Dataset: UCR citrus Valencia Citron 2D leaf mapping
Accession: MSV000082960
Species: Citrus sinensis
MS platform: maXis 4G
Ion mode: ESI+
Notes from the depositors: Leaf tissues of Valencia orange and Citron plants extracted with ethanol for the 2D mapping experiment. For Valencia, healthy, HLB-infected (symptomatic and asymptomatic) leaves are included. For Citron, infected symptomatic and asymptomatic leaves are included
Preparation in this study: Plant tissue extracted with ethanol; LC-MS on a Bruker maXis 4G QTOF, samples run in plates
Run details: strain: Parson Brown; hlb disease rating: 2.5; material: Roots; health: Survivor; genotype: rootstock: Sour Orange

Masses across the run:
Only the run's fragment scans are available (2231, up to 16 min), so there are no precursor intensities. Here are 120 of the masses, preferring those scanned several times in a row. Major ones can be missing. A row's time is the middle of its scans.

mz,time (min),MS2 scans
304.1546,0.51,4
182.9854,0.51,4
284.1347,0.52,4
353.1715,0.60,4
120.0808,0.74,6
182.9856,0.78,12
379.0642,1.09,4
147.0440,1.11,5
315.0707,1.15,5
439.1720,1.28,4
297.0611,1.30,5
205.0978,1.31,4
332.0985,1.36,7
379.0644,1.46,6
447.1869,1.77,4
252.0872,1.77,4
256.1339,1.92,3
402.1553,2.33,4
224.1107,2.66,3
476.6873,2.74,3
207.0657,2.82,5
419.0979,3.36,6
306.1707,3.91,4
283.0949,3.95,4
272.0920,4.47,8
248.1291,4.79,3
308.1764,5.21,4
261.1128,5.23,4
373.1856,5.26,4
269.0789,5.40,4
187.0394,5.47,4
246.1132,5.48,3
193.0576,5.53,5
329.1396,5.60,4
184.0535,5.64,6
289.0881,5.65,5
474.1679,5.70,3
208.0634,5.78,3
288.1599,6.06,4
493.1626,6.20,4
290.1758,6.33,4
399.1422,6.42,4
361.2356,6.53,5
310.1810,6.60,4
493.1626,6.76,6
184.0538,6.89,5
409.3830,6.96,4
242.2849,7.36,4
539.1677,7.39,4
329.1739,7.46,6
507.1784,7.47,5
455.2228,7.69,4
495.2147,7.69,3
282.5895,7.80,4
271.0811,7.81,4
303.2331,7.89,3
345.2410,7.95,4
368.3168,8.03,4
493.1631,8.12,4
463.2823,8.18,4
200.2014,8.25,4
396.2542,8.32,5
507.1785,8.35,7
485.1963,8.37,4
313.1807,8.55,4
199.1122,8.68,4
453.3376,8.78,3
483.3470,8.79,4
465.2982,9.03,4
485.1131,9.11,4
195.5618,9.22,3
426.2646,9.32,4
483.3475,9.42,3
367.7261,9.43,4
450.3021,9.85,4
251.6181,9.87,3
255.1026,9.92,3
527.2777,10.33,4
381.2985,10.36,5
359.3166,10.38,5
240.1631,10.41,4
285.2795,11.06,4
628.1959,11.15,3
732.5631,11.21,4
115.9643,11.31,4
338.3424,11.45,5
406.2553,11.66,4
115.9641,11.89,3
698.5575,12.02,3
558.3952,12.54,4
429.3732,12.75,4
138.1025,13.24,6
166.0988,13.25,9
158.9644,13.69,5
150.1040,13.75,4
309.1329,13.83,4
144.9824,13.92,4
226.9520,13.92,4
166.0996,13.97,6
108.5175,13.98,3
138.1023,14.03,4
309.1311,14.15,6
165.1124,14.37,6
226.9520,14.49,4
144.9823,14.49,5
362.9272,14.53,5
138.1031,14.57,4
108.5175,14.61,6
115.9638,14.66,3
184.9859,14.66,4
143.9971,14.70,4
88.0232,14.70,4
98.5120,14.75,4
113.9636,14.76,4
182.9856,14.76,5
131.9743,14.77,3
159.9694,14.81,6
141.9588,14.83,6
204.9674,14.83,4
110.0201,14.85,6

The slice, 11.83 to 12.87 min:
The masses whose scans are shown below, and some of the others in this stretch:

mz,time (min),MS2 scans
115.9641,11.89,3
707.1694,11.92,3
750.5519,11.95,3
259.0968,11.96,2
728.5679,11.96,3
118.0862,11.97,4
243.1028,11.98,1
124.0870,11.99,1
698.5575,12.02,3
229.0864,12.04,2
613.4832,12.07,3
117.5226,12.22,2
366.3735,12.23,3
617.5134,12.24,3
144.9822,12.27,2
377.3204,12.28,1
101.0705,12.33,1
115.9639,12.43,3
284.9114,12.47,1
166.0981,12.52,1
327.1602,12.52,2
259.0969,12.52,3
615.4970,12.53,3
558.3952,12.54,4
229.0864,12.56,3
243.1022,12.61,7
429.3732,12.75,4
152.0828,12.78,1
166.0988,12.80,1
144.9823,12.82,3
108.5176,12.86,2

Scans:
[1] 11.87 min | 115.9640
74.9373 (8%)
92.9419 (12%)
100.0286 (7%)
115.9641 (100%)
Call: Likely inorganic or metal-containing ion. This scan alone may not settle the call.

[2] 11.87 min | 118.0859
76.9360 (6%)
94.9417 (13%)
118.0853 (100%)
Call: Ion formula probably C5H12NO2+. This scan alone may not settle the call.

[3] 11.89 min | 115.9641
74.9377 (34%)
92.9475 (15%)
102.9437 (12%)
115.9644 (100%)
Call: Likely inorganic or metal-containing ion.

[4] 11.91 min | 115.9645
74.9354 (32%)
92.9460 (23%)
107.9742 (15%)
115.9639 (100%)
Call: Likely inorganic or metal-containing ion. This scan alone may not settle the call.

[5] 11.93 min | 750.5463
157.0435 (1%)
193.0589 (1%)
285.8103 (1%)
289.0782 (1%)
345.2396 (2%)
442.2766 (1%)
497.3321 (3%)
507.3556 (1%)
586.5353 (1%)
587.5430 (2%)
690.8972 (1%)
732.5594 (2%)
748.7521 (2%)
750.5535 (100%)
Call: [M+Na]+ of HexCer 35:2;O3, C41H77NO9. This ion alone may not settle the call.
Peak formulas, by exact mass: 345.2396 C20H34NaO3+; 442.2766 C21H41NNaO7+; 507.3556 C26H51O9+; 750.5535 C41H77NNaO9+ precursor

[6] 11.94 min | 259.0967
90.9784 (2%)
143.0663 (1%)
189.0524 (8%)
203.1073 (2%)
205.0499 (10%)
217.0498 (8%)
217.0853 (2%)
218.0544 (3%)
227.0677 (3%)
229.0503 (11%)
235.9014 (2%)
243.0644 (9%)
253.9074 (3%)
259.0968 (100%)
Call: Likely formula C15H14O4 ([M+H]+, ion C15H15O4+).
Possible structures for C15H14O4 [M+H]+ (probability): 0.15 Ptaeroxylin, CC1=CCc2c(cc3oc(C)cc(=O)c3c2O)OC1; 0.06 CC1=CCc2c(cc(O)c3c(=O)cc(C)oc23)OC1; 0.79 other
Peak formulas, by exact mass: 203.1073 C13H15O2+ (C2O2 lost); 205.0499 C11H9O4+ (C4H6 lost); 217.0498 C12H9O4+ (C3H6 lost); 217.0853 C13H13O3+ (C2H2O lost); 229.0503 C13H9O4+ (C2H6 lost); 243.0644 C14H11O4+ (CH4 lost); 259.0968 C15H15O4+ precursor

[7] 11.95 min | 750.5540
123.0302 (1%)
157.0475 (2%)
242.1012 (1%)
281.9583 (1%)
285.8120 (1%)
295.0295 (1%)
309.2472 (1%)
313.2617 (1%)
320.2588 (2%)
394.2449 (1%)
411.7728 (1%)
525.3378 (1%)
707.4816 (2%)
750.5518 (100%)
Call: The ion is C41H77NNaO9+. This ion alone may not settle the call.
Peak formulas, by exact mass: 123.0302 C3H7O5+; 157.0475 C5H10NaO4+; 394.2449 C18H36NO8+; 525.3378 C27H50NaO8+; 750.5518 C41H77NNaO9+ precursor

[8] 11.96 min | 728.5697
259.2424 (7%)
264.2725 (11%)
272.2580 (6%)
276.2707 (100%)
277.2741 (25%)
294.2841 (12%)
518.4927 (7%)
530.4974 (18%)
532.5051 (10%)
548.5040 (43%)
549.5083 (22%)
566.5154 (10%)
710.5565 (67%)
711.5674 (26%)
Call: Elutes with scan 5, and together they fit one molecule, C41H77NO9, as [M+Na]+ there and [M+H]+ here. [M+H]+ of HexCer 35:2;O3, C41H77NO9.
Peak formulas, by exact mass: 259.2424 C19H31+; 272.2580 C16H34NO2+; 276.2707 C19H34N+; 518.4927 C34H64NO2+; 530.4974 C35H64NO2+ (C6H14O7 lost); 548.5040 C35H66NO3+ (C6H12O6 lost); 549.5083 C39H65O+; 566.5154 C35H68NO4+ (C6H10O5 lost); 710.5565 C41H76NO8+ (H2O lost)

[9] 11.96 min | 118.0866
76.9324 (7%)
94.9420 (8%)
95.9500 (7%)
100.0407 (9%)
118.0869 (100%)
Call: Ion formula probably C5H12NO2+.

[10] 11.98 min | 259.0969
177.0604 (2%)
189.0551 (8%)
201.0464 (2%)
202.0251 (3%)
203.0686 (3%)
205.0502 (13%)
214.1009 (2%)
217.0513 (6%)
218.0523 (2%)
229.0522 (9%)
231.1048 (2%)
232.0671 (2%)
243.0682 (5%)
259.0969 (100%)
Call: The ion is C15H15O4+.
Peak formulas, by exact mass: 189.0551 C11H9O3+ (C4H6O lost); 205.0502 C11H9O4+ (C4H6 lost); 217.0513 C12H9O4+ (C3H6 lost); 229.0522 C13H9O4+ (C2H6 lost); 243.0682 C14H11O4+ (CH4 lost); 259.0969 C15H15O4+ precursor

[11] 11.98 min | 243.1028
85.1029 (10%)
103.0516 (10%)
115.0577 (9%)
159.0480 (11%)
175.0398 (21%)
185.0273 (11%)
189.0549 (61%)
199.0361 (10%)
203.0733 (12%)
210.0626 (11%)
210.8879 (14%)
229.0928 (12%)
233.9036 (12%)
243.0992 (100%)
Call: Neutral losses: C5H8 to 175.0398. Low-mass fragments fit 85.1029 C6H13+. No formula scored well. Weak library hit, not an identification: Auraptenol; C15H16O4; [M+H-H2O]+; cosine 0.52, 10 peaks.

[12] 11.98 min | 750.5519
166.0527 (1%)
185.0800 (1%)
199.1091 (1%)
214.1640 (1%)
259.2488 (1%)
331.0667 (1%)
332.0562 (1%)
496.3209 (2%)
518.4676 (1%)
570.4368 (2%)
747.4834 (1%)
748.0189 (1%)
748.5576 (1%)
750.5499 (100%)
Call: The ion is C41H77NNaO9+. This ion alone may not settle the call.

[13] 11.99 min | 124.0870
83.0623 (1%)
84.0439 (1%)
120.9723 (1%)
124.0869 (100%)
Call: The ion is C6H10N3+. This scan alone may not settle the call.

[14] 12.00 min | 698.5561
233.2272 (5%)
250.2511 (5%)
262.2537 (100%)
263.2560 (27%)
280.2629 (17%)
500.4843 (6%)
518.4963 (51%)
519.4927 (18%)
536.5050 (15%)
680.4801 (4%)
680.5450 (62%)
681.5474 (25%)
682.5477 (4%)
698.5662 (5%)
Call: Likely formula C40H75NO8 ([M+H]+, ion C40H76NO8+).
Peak formulas, by exact mass: 233.2272 C17H29+; 262.2537 C18H32N+; 280.2629 C18H34NO+; 500.4843 C34H62NO+ (C6H14O7 lost); 518.4963 C34H64NO2+ (C6H12O6 lost); 519.4927 C38H63+; 536.5050 C34H66NO3+ (C6H10O5 lost); 680.5450 C40H74NO7+ (H2O lost); 698.5662 C40H76NO8+ precursor

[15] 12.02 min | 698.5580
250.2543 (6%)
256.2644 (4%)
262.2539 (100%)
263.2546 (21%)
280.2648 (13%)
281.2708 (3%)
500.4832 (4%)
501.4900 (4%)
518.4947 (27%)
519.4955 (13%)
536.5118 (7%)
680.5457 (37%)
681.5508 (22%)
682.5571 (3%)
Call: Likely formula C40H75NO8 ([M+H]+, ion C40H76NO8+).
Peak formulas, by exact mass: 250.2543 C17H32N+; 256.2644 C16H34NO+; 262.2539 C18H32N+; 280.2648 C18H34NO+; 518.4947 C34H64NO2+ (C6H12O6 lost); 680.5457 C40H74NO7+ (H2O lost)

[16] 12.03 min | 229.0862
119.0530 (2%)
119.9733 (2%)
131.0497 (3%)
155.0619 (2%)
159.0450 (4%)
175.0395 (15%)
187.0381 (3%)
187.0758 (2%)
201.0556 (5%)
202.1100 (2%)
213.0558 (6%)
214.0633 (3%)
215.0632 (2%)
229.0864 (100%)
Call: Likely formula C14H12O3 ([M+H]+, ion C14H13O3+).
Possible structures for C14H12O3 [M+H]+ (probability): 0.18 Seselin, CC1(C)C=Cc2c(ccc3ccc(=O)oc23)O1; 0.11 Xanthyletin, CC1(C)C=Cc2cc3ccc(=O)oc3cc2O1; 0.71 other
Peak formulas, by exact mass: 131.0497 C9H7O+ (C5H6O2 lost); 159.0450 C10H7O2+ (C4H6O lost); 175.0395 C10H7O3+ (C4H6 lost); 187.0381 C11H7O3+ (C3H6 lost); 187.0758 C12H11O2+ (C2H2O lost); 201.0556 C12H9O3+ (C2H4 lost); 213.0558 C13H9O3+ (CH4 lost); 229.0864 C14H13O3+ precursor

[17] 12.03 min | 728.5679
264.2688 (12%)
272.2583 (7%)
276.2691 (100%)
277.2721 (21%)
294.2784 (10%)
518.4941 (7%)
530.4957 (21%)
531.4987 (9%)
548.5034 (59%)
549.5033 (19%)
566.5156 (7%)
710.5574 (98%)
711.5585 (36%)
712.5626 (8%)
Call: Comes out with scan 5, and together they fit one molecule, C41H77NO9, as [M+Na]+ there and [M+H]+ here. [M+H]+ of HexCer 35:2;O3, C41H77NO9.
Peak formulas, by exact mass: 264.2688 C18H34N+; 272.2583 C16H34NO2+; 276.2691 C19H34N+; 294.2784 C19H36NO+; 518.4941 C34H64NO2+; 530.4957 C35H64NO2+ (C6H14O7 lost); 548.5034 C35H66NO3+ (C6H12O6 lost); 549.5033 C39H65O+; 566.5156 C35H68NO4+ (C6H10O5 lost); 710.5574 C41H76NO8+ (H2O lost)

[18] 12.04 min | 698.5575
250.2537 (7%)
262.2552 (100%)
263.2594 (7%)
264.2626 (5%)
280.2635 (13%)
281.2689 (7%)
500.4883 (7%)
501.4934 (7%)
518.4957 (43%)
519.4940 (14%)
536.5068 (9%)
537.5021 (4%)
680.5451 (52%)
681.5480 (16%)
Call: Likely formula C40H75NO8 ([M+H]+, ion C40H76NO8+).
Peak formulas, by exact mass: 250.2537 C17H32N+; 262.2552 C18H32N+; 280.2635 C18H34NO+; 500.4883 C34H62NO+ (C6H14O7 lost); 518.4957 C34H64NO2+ (C6H12O6 lost); 519.4940 C38H63+; 536.5068 C34H66NO3+ (C6H10O5 lost); 680.5451 C40H74NO7+ (H2O lost)

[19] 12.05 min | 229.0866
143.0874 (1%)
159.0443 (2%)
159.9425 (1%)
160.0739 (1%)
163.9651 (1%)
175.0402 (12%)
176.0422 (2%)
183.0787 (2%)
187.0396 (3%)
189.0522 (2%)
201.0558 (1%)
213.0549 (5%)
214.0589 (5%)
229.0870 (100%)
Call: Likely formula C14H12O3 ([M+H]+, ion C14H13O3+). This scan alone may not settle the call.
Possible structures for C14H12O3 [M+H]+ (probability): 0.08 Seselin, CC1(C)C=Cc2c(ccc3ccc(=O)oc23)O1; 0.07 angenomalin, C=C(C)C1Cc2c(ccc3ccc(=O)oc23)O1; 0.85 other
Peak formulas, by exact mass: 143.0874 C11H11+ (C3H2O3 lost); 159.0443 C10H7O2+ (C4H6O lost); 175.0402 C10H7O3+ (C4H6 lost); 187.0396 C11H7O3+ (C3H6 lost); 201.0558 C12H9O3+ (C2H4 lost); 213.0549 C13H9O3+ (CH4 lost); 229.0870 C14H13O3+ precursor

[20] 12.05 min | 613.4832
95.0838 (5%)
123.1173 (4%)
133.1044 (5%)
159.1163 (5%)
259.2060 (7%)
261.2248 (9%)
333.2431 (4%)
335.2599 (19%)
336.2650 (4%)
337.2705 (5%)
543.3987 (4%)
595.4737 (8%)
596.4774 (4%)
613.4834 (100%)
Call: Likely formula C39H64O5 ([M+H]+, ion C39H65O5+).
Peak formulas, by exact mass: 123.1173 C9H15+; 159.1163 C12H15+; 259.2060 C18H27O+; 333.2431 C21H33O3+; 335.2599 C21H35O3+; 595.4737 C39H63O4+ (H2O lost); 613.4834 C39H65O5+ precursor

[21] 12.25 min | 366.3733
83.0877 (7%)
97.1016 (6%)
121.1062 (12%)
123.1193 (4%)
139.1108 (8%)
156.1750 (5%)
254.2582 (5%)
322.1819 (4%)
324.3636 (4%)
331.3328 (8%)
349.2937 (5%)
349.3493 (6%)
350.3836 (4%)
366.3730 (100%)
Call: The ion is C24H48NO+. This scan alone may not settle the call.

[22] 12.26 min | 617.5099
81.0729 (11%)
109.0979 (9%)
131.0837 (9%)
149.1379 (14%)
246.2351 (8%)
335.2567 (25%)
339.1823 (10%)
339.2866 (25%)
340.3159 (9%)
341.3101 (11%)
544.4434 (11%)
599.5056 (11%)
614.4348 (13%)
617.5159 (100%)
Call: Ion formula probably C37H70NaO5+.

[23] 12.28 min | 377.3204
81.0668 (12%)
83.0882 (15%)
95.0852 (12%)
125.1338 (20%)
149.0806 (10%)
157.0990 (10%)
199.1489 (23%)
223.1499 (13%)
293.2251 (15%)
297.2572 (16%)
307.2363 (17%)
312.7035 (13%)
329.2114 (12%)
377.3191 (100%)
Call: Ion formula probably C28H41+.

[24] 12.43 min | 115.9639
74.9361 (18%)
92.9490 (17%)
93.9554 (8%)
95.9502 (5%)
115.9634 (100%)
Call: Likely inorganic or metal-containing ion. This scan alone may not settle the call.

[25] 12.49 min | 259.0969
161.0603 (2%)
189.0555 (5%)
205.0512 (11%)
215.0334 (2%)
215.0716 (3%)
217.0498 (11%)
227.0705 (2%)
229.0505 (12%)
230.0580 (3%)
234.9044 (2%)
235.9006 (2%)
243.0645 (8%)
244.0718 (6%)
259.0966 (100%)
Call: Likely formula C15H14O4 ([M+H]+, ion C15H15O4+).
Possible structures for C15H14O4 [M+H]+ (probability): 0.31 Ptaeroxylin, CC1=CCc2c(cc3oc(C)cc(=O)c3c2O)OC1; 0.69 other
Peak formulas, by exact mass: 161.0603 C10H9O2+ (C5H6O2 lost); 189.0555 C11H9O3+ (C4H6O lost); 205.0512 C11H9O4+ (C4H6 lost); 215.0334 C12H7O4+ (C3H8 lost); 215.0716 C13H11O3+ (C2H4O lost); 217.0498 C12H9O4+ (C3H6 lost); 227.0705 C14H11O3+ (CH4O lost); 229.0505 C13H9O4+ (C2H6 lost); 243.0645 C14H11O4+ (CH4 lost); 259.0966 C15H15O4+ precursor

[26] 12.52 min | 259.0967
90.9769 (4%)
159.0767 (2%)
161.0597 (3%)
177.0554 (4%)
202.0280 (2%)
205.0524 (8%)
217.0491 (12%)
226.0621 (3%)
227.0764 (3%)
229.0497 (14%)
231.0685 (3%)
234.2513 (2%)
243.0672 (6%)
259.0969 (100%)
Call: Likely formula C15H14O4 ([M+H]+, ion C15H15O4+).
Peak formulas, by exact mass: 161.0597 C10H9O2+ (C5H6O2 lost); 177.0554 C10H9O3+ (C5H6O lost); 217.0491 C12H9O4+ (C3H6 lost); 229.0497 C13H9O4+ (C2H6 lost); 243.0672 C14H11O4+ (CH4 lost); 259.0969 C15H15O4+ precursor

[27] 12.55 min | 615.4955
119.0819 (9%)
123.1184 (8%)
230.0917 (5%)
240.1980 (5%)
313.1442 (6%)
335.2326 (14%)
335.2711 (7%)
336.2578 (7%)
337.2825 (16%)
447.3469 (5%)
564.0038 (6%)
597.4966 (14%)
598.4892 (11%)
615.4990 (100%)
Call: The ion is C39H67O5+. This scan alone may not settle the call.

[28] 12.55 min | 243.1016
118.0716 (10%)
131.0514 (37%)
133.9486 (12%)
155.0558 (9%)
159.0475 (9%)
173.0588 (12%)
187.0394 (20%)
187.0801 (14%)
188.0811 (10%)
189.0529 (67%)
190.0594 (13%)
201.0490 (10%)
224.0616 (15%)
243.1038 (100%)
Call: The ion is C15H15O3+.

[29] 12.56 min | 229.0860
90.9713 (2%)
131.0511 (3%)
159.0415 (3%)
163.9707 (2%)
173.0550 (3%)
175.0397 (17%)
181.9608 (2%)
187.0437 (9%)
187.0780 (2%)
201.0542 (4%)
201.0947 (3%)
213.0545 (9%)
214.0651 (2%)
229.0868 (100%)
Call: The ion is C14H13O3+.
Peak formulas, by exact mass: 131.0511 C9H7O+ (C5H6O2 lost); 175.0397 C10H7O3+ (C4H6 lost); 201.0542 C12H9O3+ (C2H4 lost); 213.0545 C13H9O3+ (CH4 lost); 229.0868 C14H13O3+ precursor

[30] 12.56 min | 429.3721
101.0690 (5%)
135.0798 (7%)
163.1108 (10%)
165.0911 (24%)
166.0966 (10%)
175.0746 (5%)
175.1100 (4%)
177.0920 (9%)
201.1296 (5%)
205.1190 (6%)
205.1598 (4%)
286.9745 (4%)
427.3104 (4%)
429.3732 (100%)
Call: The ion is C29H49O2+.

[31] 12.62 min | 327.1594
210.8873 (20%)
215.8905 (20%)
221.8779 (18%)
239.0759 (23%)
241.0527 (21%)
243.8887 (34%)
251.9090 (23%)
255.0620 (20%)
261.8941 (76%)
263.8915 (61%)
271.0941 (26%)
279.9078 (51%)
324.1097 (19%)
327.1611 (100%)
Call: Ion formula probably C20H23O4+. This scan alone may not settle the call. Some main peaks are unassigned, so the spectrum may be mixed.

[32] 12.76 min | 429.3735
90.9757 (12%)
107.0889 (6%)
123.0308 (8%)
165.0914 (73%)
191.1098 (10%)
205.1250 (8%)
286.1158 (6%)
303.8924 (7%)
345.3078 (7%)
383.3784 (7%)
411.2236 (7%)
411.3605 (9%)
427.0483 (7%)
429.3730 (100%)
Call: The ion is C29H49O2+.
Peak formulas, by exact mass: 165.0914 C10H13O2+; 411.3605 C29H47O+ (H2O lost); 429.3730 C29H49O2+ precursor

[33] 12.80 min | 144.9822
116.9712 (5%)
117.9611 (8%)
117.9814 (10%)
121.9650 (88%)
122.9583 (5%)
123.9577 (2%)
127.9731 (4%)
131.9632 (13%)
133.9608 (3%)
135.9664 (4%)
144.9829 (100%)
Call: Likely inorganic or metal-containing ion.

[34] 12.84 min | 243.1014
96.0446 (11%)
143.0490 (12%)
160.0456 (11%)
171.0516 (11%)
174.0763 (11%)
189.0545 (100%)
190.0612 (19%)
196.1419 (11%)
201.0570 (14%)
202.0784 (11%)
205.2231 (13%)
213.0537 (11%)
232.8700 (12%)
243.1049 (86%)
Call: The ion is C15H15O3+.
Peak formulas, by exact mass: 143.0490 C10H7O+ (C5H8O2 lost); 189.0545 C11H9O3+ (C4H6 lost); 201.0570 C12H9O3+ (C3H6 lost); 213.0537 C13H9O3+ (C2H6 lost); 243.1049 C15H15O3+ precursor

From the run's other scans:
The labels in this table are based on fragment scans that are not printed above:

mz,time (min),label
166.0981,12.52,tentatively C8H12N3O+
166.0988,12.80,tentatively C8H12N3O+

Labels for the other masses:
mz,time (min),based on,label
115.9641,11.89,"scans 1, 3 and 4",probably an inorganic or metal-containing ion
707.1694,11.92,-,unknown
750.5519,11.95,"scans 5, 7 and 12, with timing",probably [M+Na]+ of the molecule that gives 728.5679 (HexCer 35:2;O3)
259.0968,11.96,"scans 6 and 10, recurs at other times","probably C15H14O4 [M+H]+ (perhaps background, or a peak's tail)"
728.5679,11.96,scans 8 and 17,"HexCer 35:2;O3, C41H77NO9 [M+H]+"
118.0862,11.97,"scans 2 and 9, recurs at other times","tentatively C5H12NO2+ (perhaps background, or a peak's tail)"
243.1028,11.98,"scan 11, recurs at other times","unknown (perhaps background, or a peak's tail)"
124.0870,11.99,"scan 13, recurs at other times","probably C6H10N3+ (perhaps background, or a peak's tail)"
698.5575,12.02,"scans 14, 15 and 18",probably C40H75NO8 [M+H]+
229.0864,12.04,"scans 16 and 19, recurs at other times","probably C14H12O3 [M+H]+ (perhaps background, or a peak's tail)"
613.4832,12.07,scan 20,probably C39H64O5 [M+H]+
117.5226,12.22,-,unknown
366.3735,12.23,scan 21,probably C24H48NO+
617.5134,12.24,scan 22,tentatively C37H70NaO5+
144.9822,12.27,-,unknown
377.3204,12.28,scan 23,tentatively C28H41+
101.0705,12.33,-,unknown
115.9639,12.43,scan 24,probably an inorganic or metal-containing ion
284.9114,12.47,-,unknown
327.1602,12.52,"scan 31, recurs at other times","tentatively C20H23O4+ (the spectrum may be mixed) (perhaps background, or a peak's tail)"
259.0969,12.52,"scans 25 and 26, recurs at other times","probably C15H14O4 [M+H]+ (perhaps background, or a peak's tail)"
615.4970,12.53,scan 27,probably C39H67O5+
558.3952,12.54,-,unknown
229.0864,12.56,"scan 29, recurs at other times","C14H13O3+ (perhaps background, or a peak's tail)"
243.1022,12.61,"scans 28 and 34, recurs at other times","probably C15H15O3+ (perhaps background, or a peak's tail)"
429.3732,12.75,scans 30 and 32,probably C29H49O2+
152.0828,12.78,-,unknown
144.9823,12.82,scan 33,probably an inorganic or metal-containing ion
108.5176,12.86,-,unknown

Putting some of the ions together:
- At 11.96 min, 2 masses probably come from one molecule, HexCer 35:2;O3 (C41H77NO9): 728.5679 [M+H]+ and 750.5519 [M+Na]+.